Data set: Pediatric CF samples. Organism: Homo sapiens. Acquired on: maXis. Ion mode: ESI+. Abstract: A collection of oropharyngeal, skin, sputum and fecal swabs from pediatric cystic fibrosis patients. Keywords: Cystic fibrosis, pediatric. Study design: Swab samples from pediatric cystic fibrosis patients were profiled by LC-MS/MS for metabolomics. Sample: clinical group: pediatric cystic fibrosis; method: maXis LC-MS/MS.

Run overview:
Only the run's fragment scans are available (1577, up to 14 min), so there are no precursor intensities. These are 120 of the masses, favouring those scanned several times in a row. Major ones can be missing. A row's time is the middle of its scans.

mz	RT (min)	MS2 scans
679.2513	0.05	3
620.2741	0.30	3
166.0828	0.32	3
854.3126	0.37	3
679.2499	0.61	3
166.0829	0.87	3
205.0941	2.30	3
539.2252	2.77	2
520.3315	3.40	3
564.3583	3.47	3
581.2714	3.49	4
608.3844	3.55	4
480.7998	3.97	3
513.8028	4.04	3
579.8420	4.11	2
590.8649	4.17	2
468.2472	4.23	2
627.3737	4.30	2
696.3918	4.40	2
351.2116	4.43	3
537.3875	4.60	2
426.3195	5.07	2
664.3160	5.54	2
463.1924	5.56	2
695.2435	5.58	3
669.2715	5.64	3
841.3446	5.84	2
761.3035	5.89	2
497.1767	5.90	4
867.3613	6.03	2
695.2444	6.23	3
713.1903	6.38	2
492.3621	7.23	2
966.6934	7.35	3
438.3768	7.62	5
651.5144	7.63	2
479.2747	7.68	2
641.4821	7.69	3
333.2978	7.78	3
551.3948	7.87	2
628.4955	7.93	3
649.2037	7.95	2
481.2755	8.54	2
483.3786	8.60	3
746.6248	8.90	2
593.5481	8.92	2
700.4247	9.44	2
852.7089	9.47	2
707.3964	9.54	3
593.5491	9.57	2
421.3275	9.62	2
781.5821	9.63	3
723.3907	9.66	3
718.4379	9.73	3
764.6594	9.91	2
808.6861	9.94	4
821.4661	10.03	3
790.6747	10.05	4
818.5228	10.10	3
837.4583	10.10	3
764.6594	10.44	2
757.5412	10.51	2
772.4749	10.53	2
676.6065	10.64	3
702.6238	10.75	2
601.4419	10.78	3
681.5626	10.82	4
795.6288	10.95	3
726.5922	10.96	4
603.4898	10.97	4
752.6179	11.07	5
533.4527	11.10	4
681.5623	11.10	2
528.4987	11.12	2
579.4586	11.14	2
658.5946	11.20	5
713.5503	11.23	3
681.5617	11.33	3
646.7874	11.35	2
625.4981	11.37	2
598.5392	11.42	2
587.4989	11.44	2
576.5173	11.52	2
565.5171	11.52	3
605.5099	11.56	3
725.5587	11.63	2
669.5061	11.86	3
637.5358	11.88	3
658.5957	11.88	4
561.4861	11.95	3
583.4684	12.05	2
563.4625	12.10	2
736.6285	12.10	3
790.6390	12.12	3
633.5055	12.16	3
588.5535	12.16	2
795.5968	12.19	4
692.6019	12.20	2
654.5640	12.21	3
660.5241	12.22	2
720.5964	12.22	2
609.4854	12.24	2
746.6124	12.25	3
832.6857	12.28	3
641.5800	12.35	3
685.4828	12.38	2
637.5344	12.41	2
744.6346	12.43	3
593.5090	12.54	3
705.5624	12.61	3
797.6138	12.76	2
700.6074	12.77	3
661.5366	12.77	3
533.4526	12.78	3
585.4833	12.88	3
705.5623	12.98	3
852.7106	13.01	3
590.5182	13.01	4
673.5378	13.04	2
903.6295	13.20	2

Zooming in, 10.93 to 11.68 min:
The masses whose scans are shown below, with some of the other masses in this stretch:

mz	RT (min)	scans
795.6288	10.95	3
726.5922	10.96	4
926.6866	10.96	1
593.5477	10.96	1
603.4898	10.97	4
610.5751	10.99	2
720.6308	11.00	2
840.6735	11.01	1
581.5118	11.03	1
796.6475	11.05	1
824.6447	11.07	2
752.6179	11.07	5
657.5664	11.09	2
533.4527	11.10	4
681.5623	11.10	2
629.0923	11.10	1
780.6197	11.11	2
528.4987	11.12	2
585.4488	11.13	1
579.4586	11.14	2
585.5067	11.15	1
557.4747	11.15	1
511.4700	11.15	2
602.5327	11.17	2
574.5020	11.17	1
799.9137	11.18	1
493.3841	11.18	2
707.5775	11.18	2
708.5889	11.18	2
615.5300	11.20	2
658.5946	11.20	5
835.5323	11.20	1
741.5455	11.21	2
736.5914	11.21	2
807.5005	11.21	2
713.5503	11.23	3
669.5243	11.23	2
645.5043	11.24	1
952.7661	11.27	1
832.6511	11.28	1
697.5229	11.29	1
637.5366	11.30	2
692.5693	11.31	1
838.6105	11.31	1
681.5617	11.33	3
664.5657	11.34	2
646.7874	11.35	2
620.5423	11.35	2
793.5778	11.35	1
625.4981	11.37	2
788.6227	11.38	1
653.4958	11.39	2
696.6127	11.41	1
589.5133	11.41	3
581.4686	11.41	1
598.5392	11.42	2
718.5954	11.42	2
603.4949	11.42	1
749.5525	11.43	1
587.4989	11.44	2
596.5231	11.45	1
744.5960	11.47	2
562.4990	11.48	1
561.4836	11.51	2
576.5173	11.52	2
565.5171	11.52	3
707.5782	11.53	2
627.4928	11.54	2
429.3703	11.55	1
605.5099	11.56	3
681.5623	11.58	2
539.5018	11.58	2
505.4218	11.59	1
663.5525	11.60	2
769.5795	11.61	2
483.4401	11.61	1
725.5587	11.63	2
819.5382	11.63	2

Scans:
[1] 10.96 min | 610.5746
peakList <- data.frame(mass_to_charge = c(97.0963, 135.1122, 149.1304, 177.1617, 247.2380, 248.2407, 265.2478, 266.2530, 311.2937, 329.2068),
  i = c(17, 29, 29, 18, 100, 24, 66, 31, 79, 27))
The ion is C38H76NO4+. Much of the strong signal is not assigned to this ion.

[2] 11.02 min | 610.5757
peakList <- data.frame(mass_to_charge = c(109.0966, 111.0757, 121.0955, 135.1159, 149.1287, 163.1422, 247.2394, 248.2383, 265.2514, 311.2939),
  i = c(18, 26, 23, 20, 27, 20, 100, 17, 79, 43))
The ion is C38H76NO4+. Much of the strong signal is not assigned to this ion.

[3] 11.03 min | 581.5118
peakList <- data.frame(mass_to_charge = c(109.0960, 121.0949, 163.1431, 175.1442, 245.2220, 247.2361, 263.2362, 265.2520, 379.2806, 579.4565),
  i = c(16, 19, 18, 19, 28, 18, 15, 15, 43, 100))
Tentative composition C36H69O5+. Much of the strong signal is not assigned to this ion.

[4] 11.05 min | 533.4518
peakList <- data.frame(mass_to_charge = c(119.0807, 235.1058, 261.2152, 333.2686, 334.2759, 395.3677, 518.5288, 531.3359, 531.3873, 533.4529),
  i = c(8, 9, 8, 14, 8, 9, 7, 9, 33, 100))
The ion is C32H62NaO4+. Another ion of the same compound would help confirm this.

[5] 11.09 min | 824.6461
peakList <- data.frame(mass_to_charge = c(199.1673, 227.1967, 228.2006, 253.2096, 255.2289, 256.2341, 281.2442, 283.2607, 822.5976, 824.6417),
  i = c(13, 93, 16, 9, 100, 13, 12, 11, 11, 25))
Tentative composition C44H90NO12+. This scan alone may not settle the call. Much of the strong signal is not assigned to this ion.

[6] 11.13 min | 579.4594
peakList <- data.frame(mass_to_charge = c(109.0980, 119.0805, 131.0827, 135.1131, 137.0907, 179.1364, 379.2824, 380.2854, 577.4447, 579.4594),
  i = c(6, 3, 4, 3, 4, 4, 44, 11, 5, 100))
Tentative composition C35H63O6+.
Fragment ions: 579.4594: C35H63O6+ precursor; 379.2824: C23H39O4+

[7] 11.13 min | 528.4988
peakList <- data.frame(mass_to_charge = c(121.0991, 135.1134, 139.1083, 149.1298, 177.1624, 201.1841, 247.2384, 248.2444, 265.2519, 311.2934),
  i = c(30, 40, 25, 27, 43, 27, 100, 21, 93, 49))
Ion C32H66NO4+, likely [M+NH4]+ of C32H62O4; structure open. Much of the strong signal is not assigned to this ion.

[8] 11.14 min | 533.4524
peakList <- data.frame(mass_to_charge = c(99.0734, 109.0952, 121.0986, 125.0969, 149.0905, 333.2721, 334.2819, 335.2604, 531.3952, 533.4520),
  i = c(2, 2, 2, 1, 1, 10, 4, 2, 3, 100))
Elutes with scan 7, and together they fit one molecule, C32H62O4, as [M+NH4]+ there and [M+Na]+ here. So this ion is probably C32H62NaO4+.

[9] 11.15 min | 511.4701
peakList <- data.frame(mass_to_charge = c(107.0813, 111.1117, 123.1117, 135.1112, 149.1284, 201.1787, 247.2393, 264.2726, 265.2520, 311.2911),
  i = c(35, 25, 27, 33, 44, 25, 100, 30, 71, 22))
Tentative composition C32H63O4+. Much of the strong signal is not assigned to this ion.

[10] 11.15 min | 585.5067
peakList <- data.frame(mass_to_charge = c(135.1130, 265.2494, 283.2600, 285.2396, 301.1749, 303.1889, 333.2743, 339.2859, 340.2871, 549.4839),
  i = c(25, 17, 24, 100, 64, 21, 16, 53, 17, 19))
Losses from the precursor: 2 H2O to 549.4839. No formula scored well. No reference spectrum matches.

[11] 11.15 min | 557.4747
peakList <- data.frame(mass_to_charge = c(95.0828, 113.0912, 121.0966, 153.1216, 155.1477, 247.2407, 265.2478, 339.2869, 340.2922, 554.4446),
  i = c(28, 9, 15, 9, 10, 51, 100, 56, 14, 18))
Small ions: 121.0966 C4H13N2O2+. No formula scored well. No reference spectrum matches.

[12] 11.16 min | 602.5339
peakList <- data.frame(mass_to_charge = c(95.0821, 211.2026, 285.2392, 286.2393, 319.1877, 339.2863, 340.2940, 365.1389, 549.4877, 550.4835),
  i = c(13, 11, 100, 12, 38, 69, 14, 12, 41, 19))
Tentative composition C35H72NO6+. Much of the strong signal is not assigned to this ion.

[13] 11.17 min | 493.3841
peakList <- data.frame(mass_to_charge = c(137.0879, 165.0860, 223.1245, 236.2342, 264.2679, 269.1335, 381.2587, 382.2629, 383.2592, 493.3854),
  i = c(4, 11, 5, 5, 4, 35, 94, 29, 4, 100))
Ion C28H54NaO5+, likely [M+Na]+ of C28H54O5; structure open. This scan alone may not settle the call.
Fragment ions: 493.3854: C28H54NaO5+ precursor; 381.2587: C20H38NaO5+

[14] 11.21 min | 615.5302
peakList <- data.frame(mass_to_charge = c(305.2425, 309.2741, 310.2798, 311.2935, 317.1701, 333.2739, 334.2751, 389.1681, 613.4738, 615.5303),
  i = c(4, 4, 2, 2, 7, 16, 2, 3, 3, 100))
Tentative composition C38H72NaO4+.

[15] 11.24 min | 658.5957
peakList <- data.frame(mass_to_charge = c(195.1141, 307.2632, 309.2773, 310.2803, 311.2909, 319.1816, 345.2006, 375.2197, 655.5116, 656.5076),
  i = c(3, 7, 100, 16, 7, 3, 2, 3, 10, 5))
Tentative composition C39H80NO6+.
Fragment ions: 309.2773: C20H37O2+; 307.2632: C20H35O2+
Candidates for C39H76O6 [M+NH4]+, with the chance of each: CCCCCCCCC=CCCCCCCCC(=O)OCCOCCOCCOCCOCCCCCCCCCCCCC (in silico), p=15%; something else, p=85%

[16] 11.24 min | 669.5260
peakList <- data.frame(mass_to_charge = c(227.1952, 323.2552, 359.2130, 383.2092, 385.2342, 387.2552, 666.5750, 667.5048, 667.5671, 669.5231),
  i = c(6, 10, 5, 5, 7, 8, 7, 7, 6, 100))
No formula scored well. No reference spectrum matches.

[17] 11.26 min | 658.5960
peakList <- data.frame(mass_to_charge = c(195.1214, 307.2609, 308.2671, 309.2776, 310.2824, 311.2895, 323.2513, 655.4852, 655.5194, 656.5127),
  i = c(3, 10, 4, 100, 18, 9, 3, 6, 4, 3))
Tentative composition C39H80NO6+.
Fragment ions: 309.2776: C20H37O2+; 307.2609: C20H35O2+
Candidates for C39H76O6 [M+NH4]+, with the chance of each: CCCCCCCCC=CCCCCCCCC(=O)OCCOCCOCCOCCOCCCCCCCCCCCCC (in silico), p=15%; something else, p=85%

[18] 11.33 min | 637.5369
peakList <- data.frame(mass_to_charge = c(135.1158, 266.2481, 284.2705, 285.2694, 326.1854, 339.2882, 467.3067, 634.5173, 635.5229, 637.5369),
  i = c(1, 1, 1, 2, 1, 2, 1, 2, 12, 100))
Tentative composition C39H73O6+.

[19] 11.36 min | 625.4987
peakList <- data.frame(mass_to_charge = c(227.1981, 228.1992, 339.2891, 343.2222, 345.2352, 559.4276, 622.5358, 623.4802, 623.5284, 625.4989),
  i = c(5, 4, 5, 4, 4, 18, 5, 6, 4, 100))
Tentative composition C35H70NaO7+. Another ion of the same compound would help confirm this.

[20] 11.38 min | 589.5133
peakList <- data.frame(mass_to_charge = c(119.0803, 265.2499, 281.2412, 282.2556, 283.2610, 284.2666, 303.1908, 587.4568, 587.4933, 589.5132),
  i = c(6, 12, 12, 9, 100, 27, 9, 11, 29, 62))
Tentative composition C36H70NaO4+. Another ion of the same compound would help confirm this.
Fragment ions: 589.5132: C36H70NaO4+ precursor; 283.2610: C18H35O2+; 265.2499: C16H34NaO+

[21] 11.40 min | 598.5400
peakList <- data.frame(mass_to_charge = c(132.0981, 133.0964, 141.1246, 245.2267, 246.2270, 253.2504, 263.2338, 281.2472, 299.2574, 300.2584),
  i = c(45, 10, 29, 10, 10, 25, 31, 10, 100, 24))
Ion C36H72NO5+, likely [M+NH4]+ of C36H68O5; structure open.

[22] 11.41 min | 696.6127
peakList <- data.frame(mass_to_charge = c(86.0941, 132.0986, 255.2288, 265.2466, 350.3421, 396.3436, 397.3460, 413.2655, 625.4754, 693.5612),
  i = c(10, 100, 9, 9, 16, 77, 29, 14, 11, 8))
Tentative composition C42H82NO6+.

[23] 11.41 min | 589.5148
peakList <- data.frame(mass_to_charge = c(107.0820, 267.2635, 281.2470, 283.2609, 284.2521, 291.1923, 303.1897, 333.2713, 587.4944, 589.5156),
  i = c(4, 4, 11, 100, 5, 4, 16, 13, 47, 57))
Tentative composition C36H70NaO4+. Another ion of the same compound would help confirm this.
Fragment ions: 589.5156: C36H70NaO4+ precursor; 291.1923: C16H28NaO3+; 283.2609: C18H35O2+; 281.2470: C18H33O2+

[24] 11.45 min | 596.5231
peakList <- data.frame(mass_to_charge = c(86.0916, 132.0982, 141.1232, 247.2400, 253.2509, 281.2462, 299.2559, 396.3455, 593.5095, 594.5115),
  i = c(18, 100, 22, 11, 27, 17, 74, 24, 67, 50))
Tentative composition C36H70NO5+.

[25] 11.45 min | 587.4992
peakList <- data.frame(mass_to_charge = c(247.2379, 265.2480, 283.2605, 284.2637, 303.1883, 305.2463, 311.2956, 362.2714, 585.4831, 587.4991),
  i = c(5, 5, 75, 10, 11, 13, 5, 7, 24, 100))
Tentative composition C36H68NaO4+.

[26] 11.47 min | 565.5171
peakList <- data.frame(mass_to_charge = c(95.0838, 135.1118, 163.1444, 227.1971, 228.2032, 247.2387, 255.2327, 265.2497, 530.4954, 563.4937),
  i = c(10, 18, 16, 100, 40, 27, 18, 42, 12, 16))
Tentative composition C36H69O4+. Much of the strong signal is not assigned to this ion.

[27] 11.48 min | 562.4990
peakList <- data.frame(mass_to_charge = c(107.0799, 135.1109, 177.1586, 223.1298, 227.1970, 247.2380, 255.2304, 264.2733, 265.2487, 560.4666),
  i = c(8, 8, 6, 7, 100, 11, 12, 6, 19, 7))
No formula scored well. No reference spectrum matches.

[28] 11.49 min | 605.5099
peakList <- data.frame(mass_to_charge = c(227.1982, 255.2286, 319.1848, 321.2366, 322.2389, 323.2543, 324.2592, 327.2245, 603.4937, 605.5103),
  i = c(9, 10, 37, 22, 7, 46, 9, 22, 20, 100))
Tentative composition C36H70NaO5+. Another ion of the same compound would help confirm this.

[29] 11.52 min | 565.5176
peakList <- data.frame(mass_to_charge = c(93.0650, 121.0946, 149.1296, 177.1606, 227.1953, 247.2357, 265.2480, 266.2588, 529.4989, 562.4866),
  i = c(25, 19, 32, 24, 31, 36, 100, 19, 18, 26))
The ion is C36H69O4+. Much of the strong signal is not assigned to this ion.

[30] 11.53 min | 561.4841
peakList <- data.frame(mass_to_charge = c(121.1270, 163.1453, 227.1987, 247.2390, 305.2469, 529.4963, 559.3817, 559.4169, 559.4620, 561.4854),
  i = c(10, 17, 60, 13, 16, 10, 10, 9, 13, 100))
No formula scored well. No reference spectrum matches.

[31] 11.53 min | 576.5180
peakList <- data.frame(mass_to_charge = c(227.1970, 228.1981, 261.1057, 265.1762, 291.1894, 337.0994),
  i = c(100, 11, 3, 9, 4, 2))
The ion is C33H70NO6+. This scan alone may not settle the call. Much of the strong signal is not assigned to this ion.

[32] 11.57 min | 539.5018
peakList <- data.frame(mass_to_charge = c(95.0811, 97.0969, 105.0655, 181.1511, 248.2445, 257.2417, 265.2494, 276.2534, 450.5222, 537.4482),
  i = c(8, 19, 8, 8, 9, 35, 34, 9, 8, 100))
Tentative composition C34H67O4+. Much of the strong signal is not assigned to this ion.

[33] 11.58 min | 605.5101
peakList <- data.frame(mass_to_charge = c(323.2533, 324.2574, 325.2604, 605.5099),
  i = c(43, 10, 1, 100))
Ion C36H70NaO5+, likely [M+Na]+ of C36H70O5; structure open.
Fragment ions: 605.5099: C36H70NaO5+ precursor; 323.2533: C18H36NaO3+
Candidates for C36H70O5 [M+Na]+, with the chance of each: 12-(12-hydroxyoctadecanoyloxy)octadecanoic acid, CCCCCCC(O)CCCCCCCCCCC(=O)OC(CCCCCC)CCCCCCCCCCC(=O)O, p=18%; 12-(7-hydroxyoctadecanoyloxy)octadecanoic acid, CCCCCCCCCCCC(O)CCCCCC(=O)OC(CCCCCC)CCCCCCCCCCC(=O)O, p=9%; 2-(18-hydroxyoctadecanoyloxy)octadecanoic acid, CCCCCCCCCCCCCCCCC(OC(=O)CCCCCCCCCCCCCCCCCO)C(=O)O, p=5%; 2-(12-hydroxyoctadecanoyloxy)octadecanoic acid, CCCCCCCCCCCCCCCCC(OC(=O)CCCCCCCCCCC(O)CCCCCC)C(=O)O, p=5%; 12-hydroxyoctadecanoyl 12-hydroxyoctadecanoate, CCCCCCC(O)CCCCCCCCCCC(=O)OC(=O)CCCCCCCCCCC(O)CCCCCC, p=5%; something else, p=58%

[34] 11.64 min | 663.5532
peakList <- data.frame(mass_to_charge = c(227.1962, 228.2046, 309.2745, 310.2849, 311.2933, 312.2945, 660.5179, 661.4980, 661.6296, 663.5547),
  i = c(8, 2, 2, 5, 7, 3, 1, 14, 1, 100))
Tentative composition C41H75O6+.

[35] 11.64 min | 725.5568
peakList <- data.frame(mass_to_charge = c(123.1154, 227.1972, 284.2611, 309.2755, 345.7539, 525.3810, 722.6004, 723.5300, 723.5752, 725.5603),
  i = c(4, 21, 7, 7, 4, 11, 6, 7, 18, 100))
No formula scored well. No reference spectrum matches.

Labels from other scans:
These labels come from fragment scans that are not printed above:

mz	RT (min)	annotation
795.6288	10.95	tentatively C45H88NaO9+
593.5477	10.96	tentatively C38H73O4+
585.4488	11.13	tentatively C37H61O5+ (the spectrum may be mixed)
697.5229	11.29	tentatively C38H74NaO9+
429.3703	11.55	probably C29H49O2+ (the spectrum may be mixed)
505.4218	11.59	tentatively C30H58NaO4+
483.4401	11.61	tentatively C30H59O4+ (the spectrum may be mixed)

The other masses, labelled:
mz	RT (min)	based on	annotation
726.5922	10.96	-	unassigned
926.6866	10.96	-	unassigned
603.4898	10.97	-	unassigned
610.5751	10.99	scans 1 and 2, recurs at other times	probably C38H76NO4+ (the spectrum may be mixed) (perhaps background, or a peak's tail)
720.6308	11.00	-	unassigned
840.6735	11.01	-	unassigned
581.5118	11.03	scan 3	tentatively C36H69O5+ (the spectrum may be mixed)
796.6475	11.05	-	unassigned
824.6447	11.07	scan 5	tentatively C44H90NO12+ (the spectrum may be mixed)
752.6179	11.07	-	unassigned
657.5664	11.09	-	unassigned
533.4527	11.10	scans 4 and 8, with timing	probably [M+Na]+ of the molecule that gives 528.4987 (C32H62O4)
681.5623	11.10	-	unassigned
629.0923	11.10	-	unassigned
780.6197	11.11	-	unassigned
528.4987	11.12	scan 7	probably C32H62O4 [M+NH4]+ (the spectrum may be mixed)
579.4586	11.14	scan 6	tentatively C35H63O6+
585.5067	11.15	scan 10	unassigned
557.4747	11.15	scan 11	unassigned
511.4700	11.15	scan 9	tentatively C32H63O4+ (the spectrum may be mixed)
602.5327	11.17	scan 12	tentatively C35H72NO6+ (the spectrum may be mixed)
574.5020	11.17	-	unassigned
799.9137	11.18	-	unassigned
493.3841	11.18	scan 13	probably C28H54O5 [M+Na]+
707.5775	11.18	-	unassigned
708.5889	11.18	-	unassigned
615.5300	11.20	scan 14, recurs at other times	tentatively C38H72NaO4+ (perhaps background, or a peak's tail)
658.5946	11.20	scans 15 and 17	tentatively C39H80NO6+
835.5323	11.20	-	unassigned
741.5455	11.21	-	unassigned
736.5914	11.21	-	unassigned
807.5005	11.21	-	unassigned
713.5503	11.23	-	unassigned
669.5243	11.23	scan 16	unassigned
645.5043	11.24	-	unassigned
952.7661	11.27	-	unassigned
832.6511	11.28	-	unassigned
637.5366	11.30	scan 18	tentatively C39H73O6+
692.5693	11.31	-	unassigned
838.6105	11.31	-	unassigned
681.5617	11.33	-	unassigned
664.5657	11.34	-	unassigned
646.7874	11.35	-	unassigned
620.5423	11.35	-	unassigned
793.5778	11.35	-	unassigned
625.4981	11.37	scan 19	tentatively C35H70NaO7+
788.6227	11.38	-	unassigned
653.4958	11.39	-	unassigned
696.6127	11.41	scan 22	tentatively C42H82NO6+
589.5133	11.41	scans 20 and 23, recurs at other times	tentatively C36H70NaO4+ (perhaps background, or a peak's tail)
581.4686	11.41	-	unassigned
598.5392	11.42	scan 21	probably C36H68O5 [M+NH4]+
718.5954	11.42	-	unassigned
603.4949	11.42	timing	probably [M+Na]+ of the molecule that gives 598.5392 (C36H68O5)
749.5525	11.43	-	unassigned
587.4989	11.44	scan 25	tentatively C36H68NaO4+
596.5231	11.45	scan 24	tentatively C36H70NO5+
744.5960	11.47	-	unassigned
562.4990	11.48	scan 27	unassigned
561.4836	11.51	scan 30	unassigned
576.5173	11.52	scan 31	probably C33H70NO6+ (the spectrum may be mixed)
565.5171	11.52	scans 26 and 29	tentatively C36H69O4+ (the spectrum may be mixed)
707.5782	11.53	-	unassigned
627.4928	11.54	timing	probably [M+2Na-H]+ of the molecule that gives 605.5099 (C36H70O5)
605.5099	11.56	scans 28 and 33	probably C36H70O5 [M+Na]+
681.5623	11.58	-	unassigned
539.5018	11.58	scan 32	tentatively C34H67O4+ (the spectrum may be mixed)
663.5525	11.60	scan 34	tentatively C41H75O6+
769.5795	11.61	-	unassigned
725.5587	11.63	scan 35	unassigned
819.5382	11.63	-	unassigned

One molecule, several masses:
- At 11.12 min, 2 masses probably come from one molecule, C32H62O4: 528.4987 [M+NH4]+ and 533.4527 [M+Na]+.
- At 11.42 min, 2 masses probably come from one molecule, C36H68O5: 598.5392 [M+NH4]+ and 603.4949 [M+Na]+.
- At 11.56 min, 2 masses probably come from one molecule, C36H70O5: 605.5099 [M+Na]+ and 627.4928 [M+2Na-H]+.